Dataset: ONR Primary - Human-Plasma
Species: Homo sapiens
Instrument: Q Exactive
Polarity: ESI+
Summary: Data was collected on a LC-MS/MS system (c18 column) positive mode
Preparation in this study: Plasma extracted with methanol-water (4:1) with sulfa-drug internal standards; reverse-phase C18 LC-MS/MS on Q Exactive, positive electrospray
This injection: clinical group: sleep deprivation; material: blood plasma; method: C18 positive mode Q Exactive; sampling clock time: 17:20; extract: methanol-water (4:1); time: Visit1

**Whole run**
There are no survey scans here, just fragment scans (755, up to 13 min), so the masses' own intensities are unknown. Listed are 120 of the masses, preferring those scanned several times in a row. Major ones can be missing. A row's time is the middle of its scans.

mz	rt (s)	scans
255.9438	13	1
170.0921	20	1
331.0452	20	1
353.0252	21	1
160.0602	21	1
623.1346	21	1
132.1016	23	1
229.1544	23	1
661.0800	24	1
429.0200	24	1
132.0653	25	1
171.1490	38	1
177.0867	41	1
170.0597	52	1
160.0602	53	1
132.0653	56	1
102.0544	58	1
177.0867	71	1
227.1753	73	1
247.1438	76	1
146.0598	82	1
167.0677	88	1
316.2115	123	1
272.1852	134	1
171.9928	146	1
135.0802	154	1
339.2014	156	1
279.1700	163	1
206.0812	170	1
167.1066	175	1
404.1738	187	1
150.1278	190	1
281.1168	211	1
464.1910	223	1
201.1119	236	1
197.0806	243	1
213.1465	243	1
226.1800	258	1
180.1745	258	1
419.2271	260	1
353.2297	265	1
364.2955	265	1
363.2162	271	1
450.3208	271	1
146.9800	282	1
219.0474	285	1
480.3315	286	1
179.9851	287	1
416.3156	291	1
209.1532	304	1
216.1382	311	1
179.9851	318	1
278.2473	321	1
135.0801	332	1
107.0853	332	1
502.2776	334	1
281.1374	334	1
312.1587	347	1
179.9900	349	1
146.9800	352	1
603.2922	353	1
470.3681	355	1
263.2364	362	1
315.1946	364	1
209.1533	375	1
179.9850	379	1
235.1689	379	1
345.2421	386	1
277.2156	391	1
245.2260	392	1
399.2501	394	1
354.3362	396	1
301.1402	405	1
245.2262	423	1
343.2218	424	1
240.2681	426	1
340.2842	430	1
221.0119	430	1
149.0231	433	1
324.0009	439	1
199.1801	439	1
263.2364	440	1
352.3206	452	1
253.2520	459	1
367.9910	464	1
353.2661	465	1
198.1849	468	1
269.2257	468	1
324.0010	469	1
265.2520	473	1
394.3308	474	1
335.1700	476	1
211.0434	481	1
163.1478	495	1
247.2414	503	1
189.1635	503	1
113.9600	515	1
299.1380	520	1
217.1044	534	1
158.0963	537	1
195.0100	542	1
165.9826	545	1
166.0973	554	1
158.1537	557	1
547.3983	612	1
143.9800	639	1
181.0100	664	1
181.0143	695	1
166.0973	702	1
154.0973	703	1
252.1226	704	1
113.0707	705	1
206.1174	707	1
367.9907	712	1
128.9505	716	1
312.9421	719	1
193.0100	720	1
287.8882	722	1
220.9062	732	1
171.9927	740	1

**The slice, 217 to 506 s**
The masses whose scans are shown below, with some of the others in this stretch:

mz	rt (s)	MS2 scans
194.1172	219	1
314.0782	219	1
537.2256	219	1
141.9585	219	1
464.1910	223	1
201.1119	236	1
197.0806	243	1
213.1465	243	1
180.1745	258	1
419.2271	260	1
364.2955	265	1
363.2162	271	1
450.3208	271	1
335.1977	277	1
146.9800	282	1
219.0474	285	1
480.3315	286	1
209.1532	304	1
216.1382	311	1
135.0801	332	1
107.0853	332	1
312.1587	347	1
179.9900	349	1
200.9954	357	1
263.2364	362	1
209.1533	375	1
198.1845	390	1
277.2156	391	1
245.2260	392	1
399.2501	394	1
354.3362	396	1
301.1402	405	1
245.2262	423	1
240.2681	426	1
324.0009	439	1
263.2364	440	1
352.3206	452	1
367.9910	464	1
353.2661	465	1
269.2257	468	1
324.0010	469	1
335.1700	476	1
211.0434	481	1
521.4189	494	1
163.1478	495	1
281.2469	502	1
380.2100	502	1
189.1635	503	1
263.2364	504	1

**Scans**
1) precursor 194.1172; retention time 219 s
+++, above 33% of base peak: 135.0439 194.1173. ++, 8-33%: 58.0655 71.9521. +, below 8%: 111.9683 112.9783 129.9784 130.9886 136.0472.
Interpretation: Ion C11H16NO2+, likely [M]+ of C11H16NO2; structure open.
Assigned peaks:
- 58.0655 = C3H8N+
- 135.0439 = C8H7O2+ (loss of C3H9N)
- 194.1173 = C11H16NO2+ precursor
Chance of each structure for C11H16NO2 [M]+:
- (4-carboxyphenyl)methyl-trimethylazanium, C[N+](C)(C)Cc1ccc(C(=O)O)cc1 0.48
- (3-carboxyphenyl)methyl-trimethylazanium, C[N+](C)(C)Cc1cccc(C(=O)O)c1 0.03
- other 0.49

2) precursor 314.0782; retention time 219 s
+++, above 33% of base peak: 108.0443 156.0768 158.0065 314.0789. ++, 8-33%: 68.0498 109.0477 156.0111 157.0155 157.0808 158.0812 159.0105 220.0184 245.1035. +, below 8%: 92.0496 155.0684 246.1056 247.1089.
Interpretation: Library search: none. No formula scored well. Low-mass fragments fit 158.0812 C7H12NO3+, 156.0768 C6H10N3O2+, 108.0443 C6H6NO+, 68.0498 C4H6N+.

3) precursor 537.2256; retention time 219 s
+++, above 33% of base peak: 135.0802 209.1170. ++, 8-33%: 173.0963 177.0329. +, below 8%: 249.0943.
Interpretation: Ion C26H37N2O8S+, likely [M+H]+ of C26H36N2O8S; structure open.
Assigned peaks:
- 135.0802 = C9H11O+
- 173.0963 = C12H13O+
- 209.1170 = C12H17O3+
- 249.0943 = C14H17O2S+
Chance of each structure for C26H36N2O8S [M+H]+:
- CC(C)(c1ccc(OCC(O)CO)cc1)c1ccc(OCC(O)CSCC(N)C(=O)NCC(=O)O)cc1 (in silico) 0.16
- other 0.84

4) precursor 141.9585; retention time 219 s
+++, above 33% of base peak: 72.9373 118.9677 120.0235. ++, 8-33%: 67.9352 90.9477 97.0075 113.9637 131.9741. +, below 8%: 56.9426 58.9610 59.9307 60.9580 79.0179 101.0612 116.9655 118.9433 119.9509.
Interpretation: Reads as inorganic or metal-containing ion.

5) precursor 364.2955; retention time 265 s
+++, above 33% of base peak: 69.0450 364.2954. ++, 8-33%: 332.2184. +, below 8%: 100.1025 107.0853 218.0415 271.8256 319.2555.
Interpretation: Ion formula probably C21H38N3O2+.
Assigned peaks:
- 69.0450 = C3H5N2+
- 107.0853 = C8H11+
- 364.2954 = C21H38N3O2+ precursor
Chance of each structure for C21H37N3O2 [M+H]+:
- amino (Z,12S)-12-imidazol-1-yloctadec-9-enoate, CCCCCCC(CC=CCCCCCCCC(=O)ON)n1ccnc1 0.11
- other 0.89

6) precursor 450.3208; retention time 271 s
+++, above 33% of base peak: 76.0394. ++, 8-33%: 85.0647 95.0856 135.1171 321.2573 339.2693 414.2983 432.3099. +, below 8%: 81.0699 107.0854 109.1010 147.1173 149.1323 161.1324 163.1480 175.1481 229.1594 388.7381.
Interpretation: [M+H]+ of C26H43NO5; probably Glycoursodeoxycholic acid, CC(CCC(=O)NCC(=O)O)C1CCC2C3C(O)CC4CC(O)CCC4(C)C3CCC12C or a near isomer. Class: Steroids and steroid derivatives.
Assigned peaks:
- 76.0394 = C2H6NO2+
- 81.0699 = C6H9+
- 85.0647 = C5H9O+
- 95.0856 = C7H11+
- 107.0854 = C8H11+
- 109.1010 = C8H13+
- 135.1171 = C10H15+
- 147.1173 = C11H15+
- 149.1323 = C11H17+
- 161.1324 = C12H17+
- 163.1480 = C12H19+
- 175.1481 = C13H19+
- 229.1594 = C16H21O+
- 321.2573 = C24H33+
- 339.2693 = C24H35O+
- 414.2983 = C26H40NO3+ (loss of 2 H2O)
- 432.3099 = C26H42NO4+ (loss of H2O)

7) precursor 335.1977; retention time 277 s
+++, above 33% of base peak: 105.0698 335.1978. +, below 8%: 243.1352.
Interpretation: Ion C19H23N6+, likely [M+H]+ of C19H22N6; structure open. A better scan would help confirm this.
Assigned peaks:
- 105.0698 = C8H9+
- 243.1352 = C12H15N6+ (loss of C7H8)
- 335.1978 = C19H23N6+ precursor
Chance of each structure for C19H22N6 [M+H]+:
- 2-N,4-N-bis(2-phenylethyl)-1,3,5-triazine-2,4,6-triamine, Nc1nc(NCCc2ccccc2)nc(NCCc2ccccc2)n1 0.05
- Cc1ccccc1CNc1nc(N)nc(NCc2ccccc2C)n1 (in silico) 0.04
- Cc1ccc(CNc2nc(N)nc(NCc3ccc(C)cc3)n2)cc1 (in silico) 0.03
- other 0.88

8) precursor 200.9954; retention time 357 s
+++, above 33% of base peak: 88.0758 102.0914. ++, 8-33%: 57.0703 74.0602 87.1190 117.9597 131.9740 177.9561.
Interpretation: Reads as inorganic or metal-containing ion. A better scan would help confirm this.

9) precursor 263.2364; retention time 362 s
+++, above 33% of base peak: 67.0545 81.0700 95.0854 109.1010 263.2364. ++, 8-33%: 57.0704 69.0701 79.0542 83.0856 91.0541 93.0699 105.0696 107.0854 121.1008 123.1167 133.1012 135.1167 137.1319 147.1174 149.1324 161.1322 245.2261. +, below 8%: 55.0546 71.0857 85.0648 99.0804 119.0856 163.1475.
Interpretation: The ion is C18H31O+.
Assigned peaks:
- 55.0546 = C4H7+
- 57.0704 = C4H9+
- 67.0545 = C5H7+
- 69.0701 = C5H9+
- 71.0857 = C5H11+
- 79.0542 = C6H7+
- 81.0700 = C6H9+
- 83.0856 = C6H11+
- 85.0648 = C5H9O+
- 91.0541 = C7H7+
- 93.0699 = C7H9+
- 95.0854 = C7H11+
- 99.0804 = C6H11O+
- 105.0696 = C8H9+
- 107.0854 = C8H11+
- 109.1010 = C8H13+
- 119.0856 = C9H11+
- 121.1008 = C9H13+
- 123.1167 = C9H15+
- 133.1012 = C10H13+
- 135.1167 = C10H15+
- 137.1319 = C10H17+
- 147.1174 = C11H15+
- 149.1324 = C11H17+
- 161.1322 = C12H17+
- 163.1475 = C12H19+
- 245.2261 = C18H29+ (loss of H2O)
- 263.2364 = C18H31O+ precursor

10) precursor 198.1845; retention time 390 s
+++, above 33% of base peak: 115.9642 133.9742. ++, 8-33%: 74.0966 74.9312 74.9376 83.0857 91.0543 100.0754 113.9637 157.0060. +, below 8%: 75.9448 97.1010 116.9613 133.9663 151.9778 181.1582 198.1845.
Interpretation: Ion formula probably C12H24NO+. This spectrum alone may not be enough to confirm it. Some main peaks are unassigned, so the spectrum may be mixed.

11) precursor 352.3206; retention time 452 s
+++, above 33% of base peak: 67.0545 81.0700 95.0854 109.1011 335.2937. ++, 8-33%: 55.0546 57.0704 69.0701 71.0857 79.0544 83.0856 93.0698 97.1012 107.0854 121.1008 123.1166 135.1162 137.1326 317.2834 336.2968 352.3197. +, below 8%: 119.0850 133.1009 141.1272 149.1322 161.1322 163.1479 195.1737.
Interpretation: Tentatively the lipid FA 22:3 (C22H38O2, [M+NH4]+).
Assigned peaks:
- 55.0546 = C4H7+
- 57.0704 = C4H9+
- 67.0545 = C5H7+
- 69.0701 = C5H9+
- 71.0857 = C5H11+
- 79.0544 = C6H7+
- 81.0700 = C6H9+
- 83.0856 = C6H11+
- 93.0698 = C7H9+
- 95.0854 = C7H11+
- 97.1012 = C7H13+
- 107.0854 = C8H11+
- 109.1011 = C8H13+
- 119.0850 = C9H11+
- 121.1008 = C9H13+
- 123.1166 = C9H15+
- 133.1009 = C10H13+
- 135.1162 = C10H15+
- 137.1326 = C10H17+
- 141.1272 = C9H17O+
- 149.1322 = C11H17+
- 161.1322 = C12H17+
- 163.1479 = C12H19+
- 195.1737 = C13H23O+
- 317.2834 = C22H37O+ (loss of H2O + NH3)
- 335.2937 = C22H39O2+ (loss of NH3)
- 352.3197 = C22H42NO2+ precursor

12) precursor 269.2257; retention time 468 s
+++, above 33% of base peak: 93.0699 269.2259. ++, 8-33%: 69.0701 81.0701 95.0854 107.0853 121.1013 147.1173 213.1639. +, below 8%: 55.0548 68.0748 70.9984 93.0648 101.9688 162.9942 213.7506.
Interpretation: Ion formula probably C20H29+.
Assigned peaks:
- 55.0548 = C4H7+
- 69.0701 = C5H9+
- 81.0701 = C6H9+
- 93.0699 = C7H9+
- 95.0854 = C7H11+
- 107.0853 = C8H11+
- 121.1013 = C9H13+
- 147.1173 = C11H15+
- 213.1639 = C16H21+ (loss of C4H8)
- 269.2259 = C20H29+ precursor

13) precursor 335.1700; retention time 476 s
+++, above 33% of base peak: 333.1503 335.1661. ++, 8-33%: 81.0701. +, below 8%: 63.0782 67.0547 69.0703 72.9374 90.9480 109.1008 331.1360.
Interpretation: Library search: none. No formula scored well. Low-mass fragments fit 109.1008 C8H13+, 81.0701 C6H9+, 69.0703 C5H9+, 67.0547 C5H7+.

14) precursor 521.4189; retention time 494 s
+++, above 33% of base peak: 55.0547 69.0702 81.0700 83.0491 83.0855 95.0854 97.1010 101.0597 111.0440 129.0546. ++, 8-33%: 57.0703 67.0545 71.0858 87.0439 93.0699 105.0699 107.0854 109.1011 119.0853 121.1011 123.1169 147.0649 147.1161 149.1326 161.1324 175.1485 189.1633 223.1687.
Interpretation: Ion formula probably C32H57O5+. A better scan would help confirm this.
Assigned peaks:
- 55.0547 = C4H7+
- 57.0703 = C4H9+
- 67.0545 = C5H7+
- 69.0702 = C5H9+
- 71.0858 = C5H11+
- 81.0700 = C6H9+
- 83.0491 = C5H7O+
- 83.0855 = C6H11+
- 87.0439 = C4H7O2+
- 93.0699 = C7H9+
- 95.0854 = C7H11+
- 97.1010 = C7H13+
- 101.0597 = C5H9O2+
- 105.0699 = C8H9+
- 107.0854 = C8H11+
- 109.1011 = C8H13+
- 111.0440 = C6H7O2+
- 119.0853 = C9H11+
- 121.1011 = C9H13+
- 123.1169 = C9H15+
- 129.0546 = C6H9O3+
- 147.0649 = C6H11O4+
- 147.1161 = C11H15+
- 149.1326 = C11H17+
- 161.1324 = C12H17+
- 175.1485 = C13H19+
- 189.1633 = C14H21+
- 223.1687 = C14H23O2+

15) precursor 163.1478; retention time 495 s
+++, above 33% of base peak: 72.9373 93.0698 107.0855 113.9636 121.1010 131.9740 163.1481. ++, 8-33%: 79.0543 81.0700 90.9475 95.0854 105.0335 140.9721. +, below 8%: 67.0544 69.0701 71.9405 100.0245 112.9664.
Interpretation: Ion formula probably C12H19+. A better scan would help confirm this.

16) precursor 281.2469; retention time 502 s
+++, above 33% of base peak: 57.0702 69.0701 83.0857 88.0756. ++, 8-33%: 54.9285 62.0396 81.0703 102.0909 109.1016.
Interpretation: The ion is C18H33O2+.
Assigned peaks:
- 57.0702 = C4H9+
- 69.0701 = C5H9+
- 81.0703 = C6H9+
- 83.0857 = C6H11+
- 109.1016 = C8H13+

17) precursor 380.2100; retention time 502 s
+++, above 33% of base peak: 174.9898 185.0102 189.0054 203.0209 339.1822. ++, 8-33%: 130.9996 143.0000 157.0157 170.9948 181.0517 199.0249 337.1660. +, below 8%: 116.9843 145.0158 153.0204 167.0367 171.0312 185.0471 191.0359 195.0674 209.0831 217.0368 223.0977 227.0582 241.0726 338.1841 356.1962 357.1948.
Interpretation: Reads as metal adduct ion.

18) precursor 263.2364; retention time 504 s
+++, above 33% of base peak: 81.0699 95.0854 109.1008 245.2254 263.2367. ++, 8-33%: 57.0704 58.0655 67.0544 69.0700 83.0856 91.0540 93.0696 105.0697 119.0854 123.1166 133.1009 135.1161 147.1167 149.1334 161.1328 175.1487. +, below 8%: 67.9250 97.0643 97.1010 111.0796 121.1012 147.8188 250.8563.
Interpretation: The ion is C18H31O+.
Assigned peaks:
- 57.0704 = C4H9+
- 67.0544 = C5H7+
- 69.0700 = C5H9+
- 81.0699 = C6H9+
- 83.0856 = C6H11+
- 91.0540 = C7H7+
- 93.0696 = C7H9+
- 95.0854 = C7H11+
- 97.0643 = C6H9O+
- 97.1010 = C7H13+
- 105.0697 = C8H9+
- 109.1008 = C8H13+
- 111.0796 = C7H11O+
- 119.0854 = C9H11+
- 121.1012 = C9H13+
- 123.1166 = C9H15+
- 133.1009 = C10H13+
- 135.1161 = C10H15+
- 147.1167 = C11H15+
- 161.1328 = C12H17+
- 175.1487 = C13H19+ (loss of C5H12O)
- 245.2254 = C18H29+ (loss of H2O)
- 263.2367 = C18H31O+ precursor

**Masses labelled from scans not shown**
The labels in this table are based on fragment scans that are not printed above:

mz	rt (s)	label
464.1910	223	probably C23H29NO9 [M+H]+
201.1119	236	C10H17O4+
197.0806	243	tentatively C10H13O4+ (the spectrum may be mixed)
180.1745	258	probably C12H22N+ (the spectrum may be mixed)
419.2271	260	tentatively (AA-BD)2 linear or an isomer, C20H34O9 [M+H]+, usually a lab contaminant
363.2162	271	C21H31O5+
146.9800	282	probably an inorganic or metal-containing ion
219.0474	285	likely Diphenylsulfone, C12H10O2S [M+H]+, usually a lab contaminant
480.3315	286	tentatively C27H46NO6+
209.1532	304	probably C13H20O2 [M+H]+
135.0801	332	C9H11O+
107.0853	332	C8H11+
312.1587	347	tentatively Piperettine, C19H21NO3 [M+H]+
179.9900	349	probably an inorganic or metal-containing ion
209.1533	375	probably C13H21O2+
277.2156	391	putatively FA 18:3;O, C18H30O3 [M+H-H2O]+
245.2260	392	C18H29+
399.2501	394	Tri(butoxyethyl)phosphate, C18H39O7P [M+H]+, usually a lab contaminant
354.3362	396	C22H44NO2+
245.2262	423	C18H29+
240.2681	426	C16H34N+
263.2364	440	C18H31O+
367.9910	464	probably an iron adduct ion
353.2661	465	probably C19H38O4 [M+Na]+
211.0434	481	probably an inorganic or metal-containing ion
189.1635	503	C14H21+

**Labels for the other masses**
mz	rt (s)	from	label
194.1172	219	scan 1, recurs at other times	probably C11H16NO2 [M]+ (perhaps background, or a peak's tail)
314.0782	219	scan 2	unassigned
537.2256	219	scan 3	probably C26H36N2O8S [M+H]+
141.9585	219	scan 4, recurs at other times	probably an inorganic or metal-containing ion (perhaps background, or a peak's tail)
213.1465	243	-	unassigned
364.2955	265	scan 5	tentatively C21H38N3O2+
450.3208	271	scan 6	likely Glycoursodeoxycholic acid or an isomer, C26H43NO5 [M+H]+
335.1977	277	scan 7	probably C19H22N6 [M+H]+
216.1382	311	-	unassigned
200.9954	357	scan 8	probably an inorganic or metal-containing ion
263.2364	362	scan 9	C18H31O+
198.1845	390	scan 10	tentatively C12H24NO+ (the spectrum may be mixed)
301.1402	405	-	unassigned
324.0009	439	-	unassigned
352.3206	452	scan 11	tentatively FA 22:3, C22H38O2 [M+NH4]+
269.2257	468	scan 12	tentatively C20H29+
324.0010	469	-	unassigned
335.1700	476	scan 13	unassigned
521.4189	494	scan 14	tentatively C32H57O5+
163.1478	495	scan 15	tentatively C12H19+
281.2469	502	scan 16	C18H33O2+
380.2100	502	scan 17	probably a metal adduct ion
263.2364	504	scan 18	C18H31O+